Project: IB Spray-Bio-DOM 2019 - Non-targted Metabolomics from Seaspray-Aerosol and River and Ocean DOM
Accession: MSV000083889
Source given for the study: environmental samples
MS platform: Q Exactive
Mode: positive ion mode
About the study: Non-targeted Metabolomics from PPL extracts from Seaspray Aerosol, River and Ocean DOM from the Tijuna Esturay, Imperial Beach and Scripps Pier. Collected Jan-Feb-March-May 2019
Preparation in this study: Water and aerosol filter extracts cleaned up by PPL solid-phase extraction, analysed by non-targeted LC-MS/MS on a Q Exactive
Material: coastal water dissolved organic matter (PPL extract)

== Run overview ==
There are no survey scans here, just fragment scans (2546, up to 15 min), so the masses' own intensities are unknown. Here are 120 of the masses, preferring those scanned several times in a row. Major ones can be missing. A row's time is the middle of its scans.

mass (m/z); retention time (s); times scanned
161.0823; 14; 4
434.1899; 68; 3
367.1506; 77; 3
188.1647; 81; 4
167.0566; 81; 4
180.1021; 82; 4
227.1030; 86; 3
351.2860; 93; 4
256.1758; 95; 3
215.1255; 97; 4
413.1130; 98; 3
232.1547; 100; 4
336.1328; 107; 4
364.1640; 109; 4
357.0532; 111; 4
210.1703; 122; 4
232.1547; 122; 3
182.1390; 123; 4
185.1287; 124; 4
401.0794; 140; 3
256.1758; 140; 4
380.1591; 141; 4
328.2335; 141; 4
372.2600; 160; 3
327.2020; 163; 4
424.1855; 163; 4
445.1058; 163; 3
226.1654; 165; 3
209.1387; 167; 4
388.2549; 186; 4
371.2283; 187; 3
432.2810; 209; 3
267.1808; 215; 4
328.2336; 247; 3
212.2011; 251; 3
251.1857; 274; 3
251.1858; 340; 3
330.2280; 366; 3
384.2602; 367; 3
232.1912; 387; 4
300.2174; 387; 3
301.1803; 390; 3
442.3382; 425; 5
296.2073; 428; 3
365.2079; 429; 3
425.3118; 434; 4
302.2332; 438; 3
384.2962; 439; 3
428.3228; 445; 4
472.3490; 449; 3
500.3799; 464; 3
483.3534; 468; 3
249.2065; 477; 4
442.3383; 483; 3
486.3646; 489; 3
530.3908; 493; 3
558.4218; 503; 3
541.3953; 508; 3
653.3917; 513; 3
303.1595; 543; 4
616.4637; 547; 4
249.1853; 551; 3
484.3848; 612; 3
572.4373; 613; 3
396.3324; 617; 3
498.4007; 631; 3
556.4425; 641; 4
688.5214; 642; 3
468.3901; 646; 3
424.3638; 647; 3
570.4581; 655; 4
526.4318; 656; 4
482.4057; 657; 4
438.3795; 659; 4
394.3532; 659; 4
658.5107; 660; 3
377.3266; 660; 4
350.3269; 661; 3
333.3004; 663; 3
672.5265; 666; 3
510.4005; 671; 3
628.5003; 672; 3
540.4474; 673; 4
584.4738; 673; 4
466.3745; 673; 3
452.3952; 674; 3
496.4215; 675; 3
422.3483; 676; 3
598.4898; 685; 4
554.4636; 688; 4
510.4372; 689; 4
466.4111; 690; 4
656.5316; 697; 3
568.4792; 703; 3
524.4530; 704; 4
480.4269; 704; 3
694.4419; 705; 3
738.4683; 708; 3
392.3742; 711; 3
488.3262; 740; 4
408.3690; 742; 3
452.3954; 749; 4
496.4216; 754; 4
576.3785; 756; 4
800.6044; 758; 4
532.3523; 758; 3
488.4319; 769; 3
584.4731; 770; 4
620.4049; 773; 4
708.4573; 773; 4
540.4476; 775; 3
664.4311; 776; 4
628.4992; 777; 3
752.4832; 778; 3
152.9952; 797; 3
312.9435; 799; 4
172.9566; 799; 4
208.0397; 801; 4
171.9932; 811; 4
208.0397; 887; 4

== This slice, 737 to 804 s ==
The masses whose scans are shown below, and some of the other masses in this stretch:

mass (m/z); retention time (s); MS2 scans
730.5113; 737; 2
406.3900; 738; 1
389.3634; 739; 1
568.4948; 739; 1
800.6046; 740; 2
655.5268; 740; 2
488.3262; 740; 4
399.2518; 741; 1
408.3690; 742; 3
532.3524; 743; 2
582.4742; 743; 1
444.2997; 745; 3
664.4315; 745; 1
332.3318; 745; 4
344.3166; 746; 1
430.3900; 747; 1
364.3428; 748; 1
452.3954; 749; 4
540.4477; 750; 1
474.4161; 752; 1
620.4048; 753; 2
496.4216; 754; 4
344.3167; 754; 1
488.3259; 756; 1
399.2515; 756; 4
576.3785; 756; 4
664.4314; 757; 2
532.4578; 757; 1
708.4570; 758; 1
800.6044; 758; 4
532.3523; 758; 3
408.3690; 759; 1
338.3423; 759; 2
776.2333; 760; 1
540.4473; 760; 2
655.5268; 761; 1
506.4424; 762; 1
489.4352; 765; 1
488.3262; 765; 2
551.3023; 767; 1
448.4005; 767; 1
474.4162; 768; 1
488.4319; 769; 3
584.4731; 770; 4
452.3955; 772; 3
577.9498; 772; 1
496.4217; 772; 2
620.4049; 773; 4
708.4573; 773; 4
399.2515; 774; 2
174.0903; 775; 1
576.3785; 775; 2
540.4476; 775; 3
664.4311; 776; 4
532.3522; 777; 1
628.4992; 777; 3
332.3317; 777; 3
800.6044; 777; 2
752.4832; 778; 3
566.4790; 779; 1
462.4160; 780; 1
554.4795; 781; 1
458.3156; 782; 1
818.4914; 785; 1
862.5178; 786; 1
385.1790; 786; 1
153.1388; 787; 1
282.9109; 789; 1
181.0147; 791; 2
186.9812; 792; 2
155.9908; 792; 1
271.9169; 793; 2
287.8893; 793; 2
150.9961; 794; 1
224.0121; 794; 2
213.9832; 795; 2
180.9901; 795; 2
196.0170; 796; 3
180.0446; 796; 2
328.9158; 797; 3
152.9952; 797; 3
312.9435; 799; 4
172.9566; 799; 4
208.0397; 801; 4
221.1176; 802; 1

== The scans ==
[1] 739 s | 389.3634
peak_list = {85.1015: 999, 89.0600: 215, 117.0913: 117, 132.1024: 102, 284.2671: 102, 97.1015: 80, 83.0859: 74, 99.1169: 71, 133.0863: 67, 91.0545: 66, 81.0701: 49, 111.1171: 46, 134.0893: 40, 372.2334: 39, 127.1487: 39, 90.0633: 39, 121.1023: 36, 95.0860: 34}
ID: Likely formula C23H48O4 ([M+H]+, ion C23H49O4+).
Peak assignments:
- 81.0701 C6H9+
- 83.0859 C6H11+
- 85.1015 C6H13+
- 91.0545 C7H7+
- 97.1015 C7H13+
- 99.1169 C7H15+
- 111.1171 C8H15+
- 117.0913 C6H13O2+
Ranked candidates for C23H48O4 [M+H]+:
- 2-[2-(2-heptadecoxyethoxy)ethoxy]ethanol, CCCCCCCCCCCCCCCCCOCCOCCOCCO (0.26)
- not listed (0.74)

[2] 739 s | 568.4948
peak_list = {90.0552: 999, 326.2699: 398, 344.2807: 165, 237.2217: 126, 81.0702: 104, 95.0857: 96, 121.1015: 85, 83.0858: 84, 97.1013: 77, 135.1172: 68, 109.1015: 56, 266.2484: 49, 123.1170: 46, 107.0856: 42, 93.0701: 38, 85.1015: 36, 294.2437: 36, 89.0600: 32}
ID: Ion formula C34H66NO5+; adduct and structure open. Likely class: Carboxylic acids and derivatives.
Peak assignments:
- 81.0702 C6H9+
- 83.0858 C6H11+
- 90.0552 C3H8NO2+
- 95.0857 C7H11+
- 97.1013 C7H13+
- 107.0856 C8H11+
- 109.1015 C8H13+
- 121.1015 C9H13+
- 123.1170 C9H15+
- 135.1172 C10H15+
- 237.2217 C16H29O+
- 266.2484 C17H32NO+
- 326.2699 C19H36NO3+
- 344.2807 C19H38NO4+

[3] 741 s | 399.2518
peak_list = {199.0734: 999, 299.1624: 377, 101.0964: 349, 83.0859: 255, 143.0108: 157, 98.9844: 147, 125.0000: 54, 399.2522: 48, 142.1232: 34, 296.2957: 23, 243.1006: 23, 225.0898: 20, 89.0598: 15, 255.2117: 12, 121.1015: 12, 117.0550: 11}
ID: Tri(butoxyethyl)phosphate, C18H39O7P, [M+H]+, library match (level 2). SMILES CCCCOCCOP(=O)(OCCOCCCC)OCCOCCCC.
Peak assignments:
- 83.0859 C6H11+
- 98.9844 H4O4P+
- 101.0964 C6H13O+
- 125.0000 C2H6O4P+
- 143.0108 C2H8O5P+
- 199.0734 C6H16O5P+
- 225.0898 C8H18O5P+
- 243.1006 C8H20O6P+
- 299.1624 C12H28O6P+
- 399.2522 precursor

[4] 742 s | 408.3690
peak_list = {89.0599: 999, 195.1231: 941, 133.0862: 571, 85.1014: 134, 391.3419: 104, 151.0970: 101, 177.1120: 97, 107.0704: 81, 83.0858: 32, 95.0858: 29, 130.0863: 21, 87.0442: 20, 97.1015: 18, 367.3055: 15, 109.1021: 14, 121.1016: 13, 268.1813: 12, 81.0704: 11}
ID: Likely formula C22H46O5 ([M+NH4]+, ion C22H50NO5+).
Peak assignments:
- 85.1014 C6H13+
- 107.0704 C4H11O3+
- 151.0970 C6H15O4+
- 195.1231 C8H19O5+
- 391.3419 C22H47O5+ (NH3 lost)
Ranked candidates for C22H46O5 [M+NH4]+:
- 2-[2-[2-(2-tetradecoxyethoxy)ethoxy]ethoxy]ethanol, CCCCCCCCCCCCCCOCCOCCOCCOCCO (0.61)
- not listed (0.39)

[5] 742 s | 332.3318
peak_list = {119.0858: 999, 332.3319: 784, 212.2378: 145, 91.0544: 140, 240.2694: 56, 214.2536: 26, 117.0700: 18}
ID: Ion formula C23H42N+; adduct and structure open. Likely class: Benzene and substituted derivatives.
Peak assignments:
- 91.0544 C7H7+
- 119.0858 C9H11+
- 212.2378 C14H30N+
- 240.2694 C16H34N+ (C7H8 lost)
- 332.3319 precursor

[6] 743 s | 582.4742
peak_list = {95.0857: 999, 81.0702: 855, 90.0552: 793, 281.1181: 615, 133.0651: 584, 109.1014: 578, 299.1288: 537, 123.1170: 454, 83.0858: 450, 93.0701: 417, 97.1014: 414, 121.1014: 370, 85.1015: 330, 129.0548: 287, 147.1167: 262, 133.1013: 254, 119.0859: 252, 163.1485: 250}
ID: Best ion formula, uncertain: C34H64NO6+. This spectrum alone may not be enough to confirm it.
Peak assignments:
- 81.0702 C6H9+
- 83.0858 C6H11+
- 85.1015 C6H13+
- 90.0552 C3H8NO2+
- 93.0701 C7H9+
- 95.0857 C7H11+
- 97.1014 C7H13+
- 109.1014 C8H13+
- 119.0859 C9H11+
- 121.1014 C9H13+
- 123.1170 C9H15+
- 129.0548 C6H9O3+
- 133.0651 C9H9O+
- 147.1167 C11H15+
- 163.1485 C12H19+

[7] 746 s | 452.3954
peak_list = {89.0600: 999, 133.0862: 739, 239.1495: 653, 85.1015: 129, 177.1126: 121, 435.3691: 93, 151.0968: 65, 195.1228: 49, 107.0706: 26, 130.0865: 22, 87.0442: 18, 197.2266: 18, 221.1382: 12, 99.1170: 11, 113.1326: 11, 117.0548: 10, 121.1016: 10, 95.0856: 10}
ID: Likely formula C24H50O6 ([M+NH4]+, ion C24H54NO6+).
Peak assignments:
- 85.1015 C6H13+
- 151.0968 C6H15O4+
- 195.1228 C8H19O5+
- 239.1495 C10H23O6+
- 435.3691 C24H51O6+ (NH3 lost)
Ranked candidates for C24H50O6 [M+NH4]+:
- CCCCCCCCCCCCCCOCCOCCOCCOCCOCCO (0.55)
- not listed (0.45)

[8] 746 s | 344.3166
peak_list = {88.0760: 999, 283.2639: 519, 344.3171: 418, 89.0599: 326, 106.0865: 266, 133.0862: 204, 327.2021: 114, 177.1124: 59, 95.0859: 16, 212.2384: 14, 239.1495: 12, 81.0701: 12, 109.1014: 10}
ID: Likely formula C20H41NO3 ([M+H]+, ion C20H42NO3+). Likely class: Fatty Acyls.
Peak assignments:
- 88.0760 C4H10NO+
- 106.0865 C4H12NO2+
- 283.2639 C18H35O2+ (C2H7NO lost)
- 344.3171 precursor
Ranked candidates for C20H41NO3 [M+H]+:
- N,N-bis(2-hydroxyethyl)hexadecanamide, CCCCCCCCCCCCCCCC(=O)N(CCO)CCO (0.22)
- 2-(2-hydroxyethylamino)ethyl hexadecanoate, CCCCCCCCCCCCCCCC(=O)OCCNCCO (in silico) (0.04)
- not listed (0.74)

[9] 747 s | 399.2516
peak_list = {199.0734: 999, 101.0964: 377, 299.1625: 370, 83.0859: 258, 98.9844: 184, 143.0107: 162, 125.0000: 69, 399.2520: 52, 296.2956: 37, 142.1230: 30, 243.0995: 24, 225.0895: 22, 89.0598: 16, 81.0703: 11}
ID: C18H39O7P, seen as [M+H]+. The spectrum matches Tri(butoxyethyl)phosphate, CCCCOCCOP(=O)(OCCOCCCC)OCCOCCCC (MSI level 2).
Peak assignments:
- 83.0859 C6H11+
- 98.9844 H4O4P+
- 101.0964 C6H13O+
- 125.0000 C2H6O4P+
- 143.0107 C2H8O5P+
- 199.0734 C6H16O5P+
- 225.0895 C8H18O5P+
- 243.0995 C8H20O6P+
- 299.1625 C12H28O6P+
- 399.2520 precursor

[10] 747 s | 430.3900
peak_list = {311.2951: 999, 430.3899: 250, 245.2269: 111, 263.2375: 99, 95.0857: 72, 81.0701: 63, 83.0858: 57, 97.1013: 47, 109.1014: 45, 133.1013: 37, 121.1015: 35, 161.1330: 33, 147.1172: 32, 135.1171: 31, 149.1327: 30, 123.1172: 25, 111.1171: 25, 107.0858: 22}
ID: Ion formula C25H52NO4+; adduct and structure open.
Peak assignments:
- 81.0701 C6H9+
- 83.0858 C6H11+
- 95.0857 C7H11+
- 97.1013 C7H13+
- 109.1014 C8H13+
- 311.2951 C20H39O2+
- 430.3899 precursor

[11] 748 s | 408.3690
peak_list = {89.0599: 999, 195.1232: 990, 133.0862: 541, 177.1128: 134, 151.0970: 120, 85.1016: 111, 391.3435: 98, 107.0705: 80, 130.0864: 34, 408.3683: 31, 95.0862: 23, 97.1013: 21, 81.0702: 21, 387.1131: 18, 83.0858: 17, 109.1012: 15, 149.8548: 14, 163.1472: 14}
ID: Likely formula C22H46O5 ([M+NH4]+, ion C22H50NO5+).
Peak assignments:
- 85.1016 C6H13+
- 107.0705 C4H11O3+
- 151.0970 C6H15O4+
- 195.1232 C8H19O5+
- 391.3435 C22H47O5+ (NH3 lost)
- 408.3683 precursor
Ranked candidates for C22H46O5 [M+NH4]+:
- 2-[2-[2-(2-tetradecoxyethoxy)ethoxy]ethoxy]ethanol, CCCCCCCCCCCCCCOCCOCCOCCOCCO (0.61)
- not listed (0.39)

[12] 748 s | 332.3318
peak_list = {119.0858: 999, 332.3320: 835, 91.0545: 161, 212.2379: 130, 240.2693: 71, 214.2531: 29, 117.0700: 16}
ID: Ion formula C23H42N+; adduct and structure open.
Peak assignments:
- 91.0545 C7H7+
- 119.0858 C9H11+
- 212.2379 C14H30N+
- 240.2693 C16H34N+ (C7H8 lost)
- 332.3320 precursor

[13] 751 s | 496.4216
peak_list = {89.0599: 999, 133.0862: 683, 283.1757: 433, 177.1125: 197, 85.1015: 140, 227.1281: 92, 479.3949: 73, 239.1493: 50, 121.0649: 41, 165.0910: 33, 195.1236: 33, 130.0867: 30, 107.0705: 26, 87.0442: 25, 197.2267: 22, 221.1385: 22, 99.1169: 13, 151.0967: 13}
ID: Likely formula C26H54O7 ([M+NH4]+, ion C26H58NO7+).
Peak assignments:
- 85.1015 C6H13+
- 121.0649 C8H9O+
- 227.1281 C12H19O4+
- 239.1493 C10H23O6+
- 283.1757 C12H27O7+
- 479.3949 C26H55O7+ (NH3 lost)

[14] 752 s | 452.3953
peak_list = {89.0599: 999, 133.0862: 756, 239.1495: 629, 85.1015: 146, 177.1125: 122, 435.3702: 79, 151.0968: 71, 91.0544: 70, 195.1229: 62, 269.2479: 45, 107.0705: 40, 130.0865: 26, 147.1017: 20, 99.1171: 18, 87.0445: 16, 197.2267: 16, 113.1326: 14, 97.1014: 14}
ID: Likely formula C24H50O6 ([M+NH4]+, ion C24H54NO6+).
Peak assignments:
- 85.1015 C6H13+
- 91.0544 C7H7+
- 151.0968 C6H15O4+
- 195.1229 C8H19O5+
- 239.1495 C10H23O6+
Ranked candidates for C24H50O6 [M+NH4]+:
- CCCCCCCCCCCCCCOCCOCCOCCOCCOCCO (0.55)
- not listed (0.45)

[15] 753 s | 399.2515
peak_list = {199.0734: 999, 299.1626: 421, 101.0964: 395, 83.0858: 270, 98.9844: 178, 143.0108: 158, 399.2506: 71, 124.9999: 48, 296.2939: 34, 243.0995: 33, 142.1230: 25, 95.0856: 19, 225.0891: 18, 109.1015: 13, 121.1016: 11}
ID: Neutral formula C18H39O7P ([M+H]+); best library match Tri(butoxyethyl)phosphate, SMILES CCCCOCCOP(=O)(OCCOCCCC)OCCOCCCC.
Peak assignments:
- 83.0858 C6H11+
- 98.9844 H4O4P+
- 101.0964 C6H13O+
- 124.9999 C2H6O4P+
- 143.0108 C2H8O5P+
- 199.0734 C6H16O5P+
- 225.0891 C8H18O5P+
- 243.0995 C8H20O6P+
- 299.1626 C12H28O6P+
- 399.2506 precursor

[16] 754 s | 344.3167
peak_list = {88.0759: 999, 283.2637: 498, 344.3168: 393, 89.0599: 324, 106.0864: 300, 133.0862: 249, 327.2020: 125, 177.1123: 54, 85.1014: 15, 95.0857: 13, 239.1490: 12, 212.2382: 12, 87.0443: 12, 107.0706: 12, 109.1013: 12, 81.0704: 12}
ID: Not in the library, but it fragments like GABA-C16:0 (CCCCCCCCCCCCCCCC(=O)NCCCC(=O)O) offset by +2.0157 = +H2. That gives C20H41NO3 ([M+H]+). The scaffold is a hypothesis.
Peak assignments:
- 81.0704 C6H9+
- 85.1014 C6H13+
- 87.0443 C4H7O2+
- 88.0759 C4H10NO+
- 95.0857 C7H11+
- 106.0864 C4H12NO2+
- 109.1013 C8H13+
- 344.3168 precursor

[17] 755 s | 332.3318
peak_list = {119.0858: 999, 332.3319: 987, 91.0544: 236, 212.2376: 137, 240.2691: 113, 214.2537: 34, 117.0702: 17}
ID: Best ion formula, uncertain: C23H42N+.
Peak assignments:
- 91.0544 C7H7+
- 119.0858 C9H11+
- 212.2376 C14H30N+
- 240.2691 C16H34N+ (C7H8 lost)
- 332.3319 precursor

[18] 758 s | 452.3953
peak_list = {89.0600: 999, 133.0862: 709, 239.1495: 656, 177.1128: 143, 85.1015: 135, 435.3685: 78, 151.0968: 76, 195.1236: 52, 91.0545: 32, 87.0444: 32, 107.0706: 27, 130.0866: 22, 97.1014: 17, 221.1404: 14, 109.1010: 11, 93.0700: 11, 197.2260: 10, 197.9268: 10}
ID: Likely formula C24H50O6 ([M+NH4]+, ion C24H54NO6+).
Peak assignments:
- 85.1015 C6H13+
- 151.0968 C6H15O4+
- 195.1236 C8H19O5+
- 239.1495 C10H23O6+
- 435.3685 C24H51O6+ (NH3 lost)
Ranked candidates for C24H50O6 [M+NH4]+:
- CCCCCCCCCCCCCCOCCOCCOCCOCCOCCO (0.55)
- not listed (0.45)

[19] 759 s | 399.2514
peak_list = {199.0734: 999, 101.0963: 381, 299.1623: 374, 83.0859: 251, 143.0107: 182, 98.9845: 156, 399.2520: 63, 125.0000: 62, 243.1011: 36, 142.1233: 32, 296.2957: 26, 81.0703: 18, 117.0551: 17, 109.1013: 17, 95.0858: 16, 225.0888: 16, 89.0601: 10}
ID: C18H39O7P, seen as [M+H]+. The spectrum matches Tri(butoxyethyl)phosphate, C(C)CCOCCOP(=O)(OCCOCCCC)OCCOCCCC (MSI level 2).
Peak assignments:
- 83.0859 C6H11+
- 98.9845 H4O4P+
- 101.0963 C6H13O+
- 125.0000 C2H6O4P+
- 143.0107 C2H8O5P+
- 199.0734 C6H16O5P+
- 225.0888 C8H18O5P+
- 299.1623 C12H28O6P+
- 399.2520 precursor

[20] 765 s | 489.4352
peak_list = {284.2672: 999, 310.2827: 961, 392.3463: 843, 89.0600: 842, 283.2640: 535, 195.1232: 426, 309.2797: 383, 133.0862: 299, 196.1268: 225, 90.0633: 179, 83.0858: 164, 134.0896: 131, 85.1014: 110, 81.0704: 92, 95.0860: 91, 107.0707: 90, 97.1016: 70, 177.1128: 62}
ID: Best ion formula, uncertain: C28H58NO5+. The selected precursor is its M+1 isotope peak.

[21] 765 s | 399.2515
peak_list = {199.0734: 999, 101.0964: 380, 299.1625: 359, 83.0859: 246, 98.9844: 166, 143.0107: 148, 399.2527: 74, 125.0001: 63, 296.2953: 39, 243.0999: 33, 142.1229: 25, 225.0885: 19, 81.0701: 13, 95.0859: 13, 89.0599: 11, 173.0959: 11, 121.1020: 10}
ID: Neutral formula C18H39O7P ([M+H]+); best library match Tri(butoxyethyl)phosphate, SMILES CCCCOCCOP(=O)(OCCOCCCC)OCCOCCCC.
Peak assignments:
- 83.0859 C6H11+
- 98.9844 H4O4P+
- 101.0964 C6H13O+
- 125.0001 C2H6O4P+
- 143.0107 C2H8O5P+
- 199.0734 C6H16O5P+
- 225.0885 C8H18O5P+
- 243.0999 C8H20O6P+
- 299.1625 C12H28O6P+
- 399.2527 precursor

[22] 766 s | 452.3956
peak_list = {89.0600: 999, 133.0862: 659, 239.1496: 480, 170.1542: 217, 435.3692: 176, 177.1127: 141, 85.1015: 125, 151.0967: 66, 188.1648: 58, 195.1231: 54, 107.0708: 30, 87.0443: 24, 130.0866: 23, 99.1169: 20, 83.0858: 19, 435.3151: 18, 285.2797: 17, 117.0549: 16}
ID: Ion formula C24H54NO6+; adduct and structure open.
Peak assignments:
- 85.1015 C6H13+
- 151.0967 C6H15O4+
- 170.1542 C10H20NO+
- 188.1648 C10H22NO2+
- 195.1231 C8H19O5+
- 239.1496 C10H23O6+
- 435.3692 C24H51O6+ (NH3 lost)

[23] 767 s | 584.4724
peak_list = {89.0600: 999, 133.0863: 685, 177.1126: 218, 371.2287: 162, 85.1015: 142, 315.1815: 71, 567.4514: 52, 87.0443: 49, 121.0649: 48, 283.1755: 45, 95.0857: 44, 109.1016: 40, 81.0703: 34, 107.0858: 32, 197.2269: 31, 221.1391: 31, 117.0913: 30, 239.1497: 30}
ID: Ion formula C30H66NO9+; adduct and structure open.
Peak assignments:
- 85.1015 C6H13+
- 87.0443 C4H7O2+
- 89.0600 C4H9O2+
- 95.0857 C7H11+
- 109.1016 C8H13+
- 121.0649 C8H9O+
- 177.1126 C8H17O4+
- 283.1755 C12H27O7+
- 315.1815 C16H27O6+
- 371.2287 C16H35O9+

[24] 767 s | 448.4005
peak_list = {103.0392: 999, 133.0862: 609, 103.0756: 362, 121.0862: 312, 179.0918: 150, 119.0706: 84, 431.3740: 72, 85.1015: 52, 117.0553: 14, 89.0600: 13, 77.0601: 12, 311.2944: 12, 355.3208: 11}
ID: [M+NH4]+ of C25H50O5; a weak lead is octadecyl 2-[2-(2-methoxyethoxy)ethoxy]acetate, CCCCCCCCCCCCCCCCCCOC(=O)COCCOCCOC or something close to it.
Peak assignments:
- 85.1015 C6H13+
- 103.0392 C4H7O3+
- 103.0756 C5H11O2+
- 119.0706 C5H11O3+
- 121.0862 C5H13O3+
- 179.0918 C7H15O5+
- 431.3740 C25H51O5+ (NH3 lost)

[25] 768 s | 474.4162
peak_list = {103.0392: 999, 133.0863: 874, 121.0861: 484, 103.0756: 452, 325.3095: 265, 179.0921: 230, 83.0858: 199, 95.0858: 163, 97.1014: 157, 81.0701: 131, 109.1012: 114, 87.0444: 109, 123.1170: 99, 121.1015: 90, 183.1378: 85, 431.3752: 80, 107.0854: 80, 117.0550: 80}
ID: Best ion formula, uncertain: C27H56NO5+.
Peak assignments:
- 81.0701 C6H9+
- 83.0858 C6H11+
- 87.0444 C4H7O2+
- 95.0858 C7H11+
- 97.1014 C7H13+
- 103.0392 C4H7O3+
- 103.0756 C5H11O2+
- 107.0854 C8H11+
- 109.1012 C8H13+
- 117.0550 C5H9O3+
- 121.0861 C5H13O3+
- 121.1015 C9H13+
- 123.1170 C9H15+
- 179.0921 C7H15O5+
- 183.1378 C11H19O2+

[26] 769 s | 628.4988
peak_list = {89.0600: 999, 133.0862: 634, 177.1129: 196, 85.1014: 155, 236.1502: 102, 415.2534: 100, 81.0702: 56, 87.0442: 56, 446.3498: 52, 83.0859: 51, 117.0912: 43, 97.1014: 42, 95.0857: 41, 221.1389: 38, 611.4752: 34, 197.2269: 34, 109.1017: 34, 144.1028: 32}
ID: Ion formula C32H70NO10+; adduct and structure open. Likely class: Organooxygen compounds.
Peak assignments:
- 81.0702 C6H9+
- 83.0859 C6H11+
- 85.1014 C6H13+
- 87.0442 C4H7O2+
- 89.0600 C4H9O2+
- 95.0857 C7H11+
- 97.1014 C7H13+
- 117.0912 C6H13O2+
- 177.1129 C8H17O4+
- 236.1502 C10H22NO5+
- 415.2534 C18H39O10+

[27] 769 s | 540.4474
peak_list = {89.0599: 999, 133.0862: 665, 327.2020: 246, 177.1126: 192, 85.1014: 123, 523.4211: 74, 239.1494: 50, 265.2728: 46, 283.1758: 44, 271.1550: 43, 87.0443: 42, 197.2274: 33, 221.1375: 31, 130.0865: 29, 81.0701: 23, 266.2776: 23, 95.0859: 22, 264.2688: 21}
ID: Likely formula C28H58O8 ([M+NH4]+, ion C28H62NO8+). Likely class: Organooxygen compounds.
Peak assignments:
- 85.1014 C6H13+
- 87.0443 C4H7O2+
- 239.1494 C10H23O6+
- 271.1550 C14H23O5+
- 283.1758 C12H27O7+
- 327.2020 C14H31O8+
- 523.4211 C28H59O8+ (NH3 lost)
Ranked candidates for C28H58O8 [M+NH4]+:
- CCCCCCCCCCCCCCOCCOCCOCCOCCOCCOCCOCCO (0.56)
- not listed (0.44)

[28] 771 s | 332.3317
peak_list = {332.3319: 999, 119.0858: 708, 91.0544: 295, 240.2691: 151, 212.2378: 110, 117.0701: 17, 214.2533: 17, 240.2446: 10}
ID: Best ion formula, uncertain: C23H42N+.
Peak assignments:
- 91.0544 C7H7+
- 119.0858 C9H11+
- 212.2378 C14H30N+
- 240.2691 C16H34N+ (C7H8 lost)
- 332.3319 precursor

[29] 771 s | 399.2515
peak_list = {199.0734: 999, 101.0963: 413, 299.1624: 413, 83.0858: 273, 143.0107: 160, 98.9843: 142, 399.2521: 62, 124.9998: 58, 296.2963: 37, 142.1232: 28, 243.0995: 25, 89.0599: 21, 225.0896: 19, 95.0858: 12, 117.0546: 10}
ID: Level 2: Tri(butoxyethyl)phosphate | C18H39O7P | [M+H]+ | CCCCOCCOP(=O)(OCCOCCCC)OCCOCCCC.
Peak assignments:
- 83.0858 C6H11+
- 98.9843 H4O4P+
- 101.0963 C6H13O+
- 124.9998 C2H6O4P+
- 143.0107 C2H8O5P+
- 199.0734 C6H16O5P+
- 225.0896 C8H18O5P+
- 243.0995 C8H20O6P+
- 299.1624 C12H28O6P+
- 399.2521 precursor

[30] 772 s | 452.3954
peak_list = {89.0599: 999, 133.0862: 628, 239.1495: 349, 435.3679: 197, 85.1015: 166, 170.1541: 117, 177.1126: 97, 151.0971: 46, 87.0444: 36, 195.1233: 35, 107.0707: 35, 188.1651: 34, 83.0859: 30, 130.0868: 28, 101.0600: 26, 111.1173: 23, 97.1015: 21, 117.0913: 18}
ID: Likely formula C24H50O6 ([M+NH4]+, ion C24H54NO6+).
Peak assignments:
- 85.1015 C6H13+
- 151.0971 C6H15O4+
- 170.1541 C10H20NO+
- 239.1495 C10H23O6+
- 435.3679 C24H51O6+ (NH3 lost)
Ranked candidates for C24H50O6 [M+NH4]+:
- CCCCCCCCCCCCCCOCCOCCOCCOCCOCCO (0.54)
- not listed (0.46)

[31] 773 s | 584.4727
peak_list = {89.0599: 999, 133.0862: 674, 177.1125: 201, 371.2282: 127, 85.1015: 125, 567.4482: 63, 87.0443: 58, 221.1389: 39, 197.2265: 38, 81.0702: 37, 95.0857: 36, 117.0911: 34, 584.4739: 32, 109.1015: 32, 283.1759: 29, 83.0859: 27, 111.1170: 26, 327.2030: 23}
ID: Level 3: related to the [M+NH4]+ ion of Polidocanol, CCCCCCCCCCCCOCCOCCOCCOCCOCCOCCOCCOCCOCCO, with -O (-15.9949 Da). So [M+NH4]+ of C30H62O9. The link is tentative.
Peak assignments:
- 83.0859 C6H11+
- 85.1015 C6H13+
- 87.0443 C4H7O2+
- 89.0599 C4H9O2+
- 111.1170 C8H15+
- 117.0911 C6H13O2+
- 177.1125 C8H17O4+
- 197.2265 C14H29+
- 221.1389 C10H21O5+
- 283.1759 C12H27O7+
- 371.2282 C16H35O9+
- 567.4482 C30H63O9+ (NH3 lost)
- 584.4739 precursor

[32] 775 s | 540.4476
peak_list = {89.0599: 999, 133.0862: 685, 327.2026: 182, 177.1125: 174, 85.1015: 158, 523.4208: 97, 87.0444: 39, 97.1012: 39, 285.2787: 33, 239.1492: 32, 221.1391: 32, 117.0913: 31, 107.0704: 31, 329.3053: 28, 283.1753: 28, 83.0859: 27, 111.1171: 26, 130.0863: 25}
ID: Likely formula C28H58O8 ([M+NH4]+, ion C28H62NO8+). Likely class: Organooxygen compounds.
Peak assignments:
- 85.1015 C6H13+
- 327.2026 C14H31O8+
- 523.4208 C28H59O8+ (NH3 lost)
Ranked candidates for C28H58O8 [M+NH4]+:
- CCCCCCCCCCCCCCOCCOCCOCCOCCOCCOCCOCCO (0.56)
- not listed (0.44)

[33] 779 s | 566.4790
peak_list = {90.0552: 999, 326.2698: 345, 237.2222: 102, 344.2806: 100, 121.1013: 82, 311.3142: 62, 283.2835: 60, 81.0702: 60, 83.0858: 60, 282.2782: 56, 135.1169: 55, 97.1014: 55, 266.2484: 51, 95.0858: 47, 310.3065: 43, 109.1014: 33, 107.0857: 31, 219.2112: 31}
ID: Likely formula C34H63NO5 ([M+H]+, ion C34H64NO5+). Likely class: Carboxylic acids and derivatives.
Peak assignments:
- 81.0702 C6H9+
- 83.0858 C6H11+
- 90.0552 C3H8NO2+
- 95.0858 C7H11+
- 97.1014 C7H13+
- 121.1013 C9H13+
- 135.1169 C10H15+
- 237.2222 C16H29O+
- 266.2484 C17H32NO+
- 326.2698 C19H36NO3+
- 344.2806 C19H38NO4+
Ranked candidates for C34H63NO5 [M+H]+:
- COC(=O)CNC(=O)CC(CCCCCCCCCCC(C)C)OC(=O)CCC=CCCCCCCCC(C)C (in silico) (0.14)
- not listed (0.86)

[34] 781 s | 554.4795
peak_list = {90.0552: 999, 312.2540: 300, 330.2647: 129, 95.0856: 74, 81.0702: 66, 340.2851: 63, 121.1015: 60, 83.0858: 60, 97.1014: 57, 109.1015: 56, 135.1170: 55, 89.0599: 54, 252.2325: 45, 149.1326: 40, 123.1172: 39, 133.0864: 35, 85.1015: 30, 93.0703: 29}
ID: Likely formula C33H63NO5 ([M+H]+, ion C33H64NO5+).
Peak assignments:
- 81.0702 C6H9+
- 83.0858 C6H11+
- 90.0552 C3H8NO2+
- 95.0856 C7H11+
- 97.1014 C7H13+
- 109.1015 C8H13+
- 121.1015 C9H13+
- 135.1170 C10H15+
- 252.2325 C16H30NO+
- 312.2540 C18H34NO3+
- 330.2647 C18H36NO4+
- 340.2851 C20H38NO3+
Ranked candidates for C33H63NO5 [M+H]+:
- COC(=O)CNC(=O)CC(CCCCCCCCCC(C)C)OC(=O)CCCCCCCCCCCC(C)C (in silico) (0.21)
- not listed (0.79)

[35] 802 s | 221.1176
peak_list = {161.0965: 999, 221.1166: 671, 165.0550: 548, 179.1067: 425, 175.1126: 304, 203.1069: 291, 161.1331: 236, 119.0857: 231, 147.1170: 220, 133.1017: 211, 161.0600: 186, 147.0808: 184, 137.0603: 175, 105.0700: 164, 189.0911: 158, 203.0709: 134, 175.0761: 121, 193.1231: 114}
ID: Ion formula C13H17O3+; adduct and structure open.
Peak assignments:
- 105.0700 C8H9+
- 119.0857 C9H11+
- 137.0603 C8H9O2+ (C5H8O lost)
- 147.0808 C10H11O+ (C3H6O2 lost)
- 147.1170 C11H15+ (C2H2O3 lost)
- 161.0600 C10H9O2+ (C3H8O lost)
- 161.0965 C11H13O+ (C2H4O2 lost)
- 165.0550 C9H9O3+ (C4H8 lost)
- 175.0761 C11H11O2+ (C2H6O lost)
- 175.1126 C12H15O+ (CH2O2 lost)
- 179.1067 C11H15O2+ (C2H2O lost)
- 189.0911 C12H13O2+ (CH4O lost)
- 193.1231 C12H17O2+ (CO lost)
- 203.1069 C13H15O2+ (H2O lost)
- 221.1166 precursor

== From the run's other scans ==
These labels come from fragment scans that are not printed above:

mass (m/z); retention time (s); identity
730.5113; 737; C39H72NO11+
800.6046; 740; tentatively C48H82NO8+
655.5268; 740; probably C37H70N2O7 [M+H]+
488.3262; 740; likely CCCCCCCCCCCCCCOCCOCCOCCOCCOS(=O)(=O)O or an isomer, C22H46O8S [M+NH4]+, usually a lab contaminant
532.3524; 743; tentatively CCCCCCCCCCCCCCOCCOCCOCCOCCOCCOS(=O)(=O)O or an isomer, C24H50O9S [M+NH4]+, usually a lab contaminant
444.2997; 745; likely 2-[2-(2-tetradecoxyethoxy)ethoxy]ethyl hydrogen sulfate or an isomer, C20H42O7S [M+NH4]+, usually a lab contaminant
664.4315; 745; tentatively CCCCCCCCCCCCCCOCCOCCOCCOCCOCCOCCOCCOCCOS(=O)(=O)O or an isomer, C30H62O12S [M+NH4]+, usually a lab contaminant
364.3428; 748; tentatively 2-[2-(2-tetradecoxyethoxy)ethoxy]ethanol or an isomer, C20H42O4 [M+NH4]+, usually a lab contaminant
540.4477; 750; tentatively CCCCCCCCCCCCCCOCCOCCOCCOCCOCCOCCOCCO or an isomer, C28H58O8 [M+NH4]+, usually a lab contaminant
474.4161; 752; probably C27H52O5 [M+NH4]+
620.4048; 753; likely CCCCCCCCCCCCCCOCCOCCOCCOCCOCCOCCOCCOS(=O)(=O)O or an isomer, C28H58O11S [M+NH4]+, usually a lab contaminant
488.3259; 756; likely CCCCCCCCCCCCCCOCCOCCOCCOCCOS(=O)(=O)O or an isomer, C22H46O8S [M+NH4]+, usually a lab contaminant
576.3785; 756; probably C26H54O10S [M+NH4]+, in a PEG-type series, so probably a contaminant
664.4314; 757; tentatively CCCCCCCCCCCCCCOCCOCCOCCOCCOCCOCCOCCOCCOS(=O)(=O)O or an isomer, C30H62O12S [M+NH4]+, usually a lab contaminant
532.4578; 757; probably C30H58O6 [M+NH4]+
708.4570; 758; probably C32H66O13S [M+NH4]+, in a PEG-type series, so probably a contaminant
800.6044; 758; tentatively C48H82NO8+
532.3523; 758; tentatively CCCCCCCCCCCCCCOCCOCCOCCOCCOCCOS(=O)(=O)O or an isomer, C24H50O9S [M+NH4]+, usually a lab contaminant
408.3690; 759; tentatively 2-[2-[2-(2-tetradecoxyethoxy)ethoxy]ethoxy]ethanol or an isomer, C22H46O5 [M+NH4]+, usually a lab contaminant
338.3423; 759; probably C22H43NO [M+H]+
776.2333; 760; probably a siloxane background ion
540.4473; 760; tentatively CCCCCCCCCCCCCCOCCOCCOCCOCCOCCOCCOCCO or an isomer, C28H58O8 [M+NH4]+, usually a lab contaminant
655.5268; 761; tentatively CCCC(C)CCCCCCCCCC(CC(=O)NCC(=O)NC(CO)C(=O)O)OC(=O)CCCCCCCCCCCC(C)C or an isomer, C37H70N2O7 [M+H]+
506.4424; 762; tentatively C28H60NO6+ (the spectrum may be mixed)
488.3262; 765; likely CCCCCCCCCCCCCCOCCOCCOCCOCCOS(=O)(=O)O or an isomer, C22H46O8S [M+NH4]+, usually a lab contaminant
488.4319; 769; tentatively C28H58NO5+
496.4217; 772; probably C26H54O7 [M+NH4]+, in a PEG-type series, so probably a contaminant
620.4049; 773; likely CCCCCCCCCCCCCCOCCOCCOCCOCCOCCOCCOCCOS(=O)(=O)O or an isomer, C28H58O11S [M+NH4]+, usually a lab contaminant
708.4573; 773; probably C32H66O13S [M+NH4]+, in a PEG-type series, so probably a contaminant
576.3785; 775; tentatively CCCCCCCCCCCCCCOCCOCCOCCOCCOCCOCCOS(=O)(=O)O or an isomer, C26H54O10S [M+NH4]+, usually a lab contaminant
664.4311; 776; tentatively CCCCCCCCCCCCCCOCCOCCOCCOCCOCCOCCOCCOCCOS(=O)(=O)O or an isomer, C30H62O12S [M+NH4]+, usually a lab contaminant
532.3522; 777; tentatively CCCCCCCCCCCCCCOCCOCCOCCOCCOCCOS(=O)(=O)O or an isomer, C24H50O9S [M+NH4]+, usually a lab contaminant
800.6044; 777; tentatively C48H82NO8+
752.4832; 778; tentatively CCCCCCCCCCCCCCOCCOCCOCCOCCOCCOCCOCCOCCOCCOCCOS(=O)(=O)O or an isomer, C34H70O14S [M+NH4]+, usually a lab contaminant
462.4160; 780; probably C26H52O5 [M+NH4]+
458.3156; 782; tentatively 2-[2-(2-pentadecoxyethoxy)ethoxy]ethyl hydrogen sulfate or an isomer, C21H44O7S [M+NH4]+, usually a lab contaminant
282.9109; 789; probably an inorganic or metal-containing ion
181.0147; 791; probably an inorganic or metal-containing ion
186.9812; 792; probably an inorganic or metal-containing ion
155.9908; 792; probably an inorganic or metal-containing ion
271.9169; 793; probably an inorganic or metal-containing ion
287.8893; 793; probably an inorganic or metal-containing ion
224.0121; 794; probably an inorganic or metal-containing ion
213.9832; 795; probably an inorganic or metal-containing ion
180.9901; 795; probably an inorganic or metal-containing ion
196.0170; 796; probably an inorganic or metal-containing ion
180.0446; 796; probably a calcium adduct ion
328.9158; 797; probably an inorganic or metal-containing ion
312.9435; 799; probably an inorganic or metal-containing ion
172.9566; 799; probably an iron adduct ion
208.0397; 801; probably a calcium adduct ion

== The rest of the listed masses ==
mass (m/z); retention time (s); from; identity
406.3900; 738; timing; probably [M+NH4]+ of the molecule that gives 389.3634 (C23H48O4)
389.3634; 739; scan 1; probably C23H48O4 [M+H]+
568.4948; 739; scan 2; C34H66NO5+
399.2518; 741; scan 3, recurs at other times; putatively Tri(butoxyethyl)phosphate, C18H39O7P [M+H]+, usually a lab contaminant (perhaps background, or a peak's tail)
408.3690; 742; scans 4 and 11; probably C22H46O5 [M+NH4]+, in a PEG-type series, so probably a contaminant
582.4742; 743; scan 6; tentatively C34H64NO6+
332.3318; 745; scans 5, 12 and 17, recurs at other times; C23H42N+ (perhaps background, or a peak's tail)
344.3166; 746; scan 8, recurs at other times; probably C20H41NO3 [M+H]+ (perhaps background, or a peak's tail)
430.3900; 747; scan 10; C25H52NO4+
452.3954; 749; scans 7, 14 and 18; probably C24H50O6 [M+NH4]+, in a PEG-type series, so probably a contaminant
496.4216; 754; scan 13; probably C26H54O7 [M+NH4]+, in a PEG-type series, so probably a contaminant
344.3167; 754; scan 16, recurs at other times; probably C20H41NO3 [M+H]+ (perhaps background, or a peak's tail)
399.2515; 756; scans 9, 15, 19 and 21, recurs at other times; putatively Tri(butoxyethyl)phosphate, C18H39O7P [M+H]+, usually a lab contaminant (perhaps background, or a peak's tail)
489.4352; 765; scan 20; perhaps an isotope peak of C28H58NO5+
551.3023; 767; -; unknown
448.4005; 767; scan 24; tentatively octadecyl 2-[2-(2-methoxyethoxy)ethoxy]acetate or an isomer, C25H50O5 [M+NH4]+
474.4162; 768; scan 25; tentatively C27H56NO5+
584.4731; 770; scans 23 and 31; probably C30H62O9 [M+NH4]+, in a PEG-type series, so probably a contaminant
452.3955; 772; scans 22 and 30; probably C24H50O6 [M+NH4]+, in a PEG-type series, so probably a contaminant
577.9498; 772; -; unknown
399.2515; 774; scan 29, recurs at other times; putatively Tri(butoxyethyl)phosphate, C18H39O7P [M+H]+, usually a lab contaminant (perhaps background, or a peak's tail)
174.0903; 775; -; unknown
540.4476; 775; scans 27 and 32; probably C28H58O8 [M+NH4]+, in a PEG-type series, so probably a contaminant
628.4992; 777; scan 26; C32H70NO10+, in a PEG-type series, so probably a contaminant
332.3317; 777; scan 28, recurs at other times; tentatively C23H42N+ (perhaps background, or a peak's tail)
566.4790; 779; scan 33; probably C34H63NO5 [M+H]+
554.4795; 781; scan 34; probably C33H63NO5 [M+H]+
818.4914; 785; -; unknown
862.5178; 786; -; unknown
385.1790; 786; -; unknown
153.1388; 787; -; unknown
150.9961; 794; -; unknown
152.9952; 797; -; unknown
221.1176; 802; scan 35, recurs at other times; C13H17O3+ (perhaps background, or a peak's tail)

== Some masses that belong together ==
- At 739 s, 2 masses probably come from one molecule, C23H48O4: 389.3634 [M+H]+ and 406.3900 [M+NH4]+.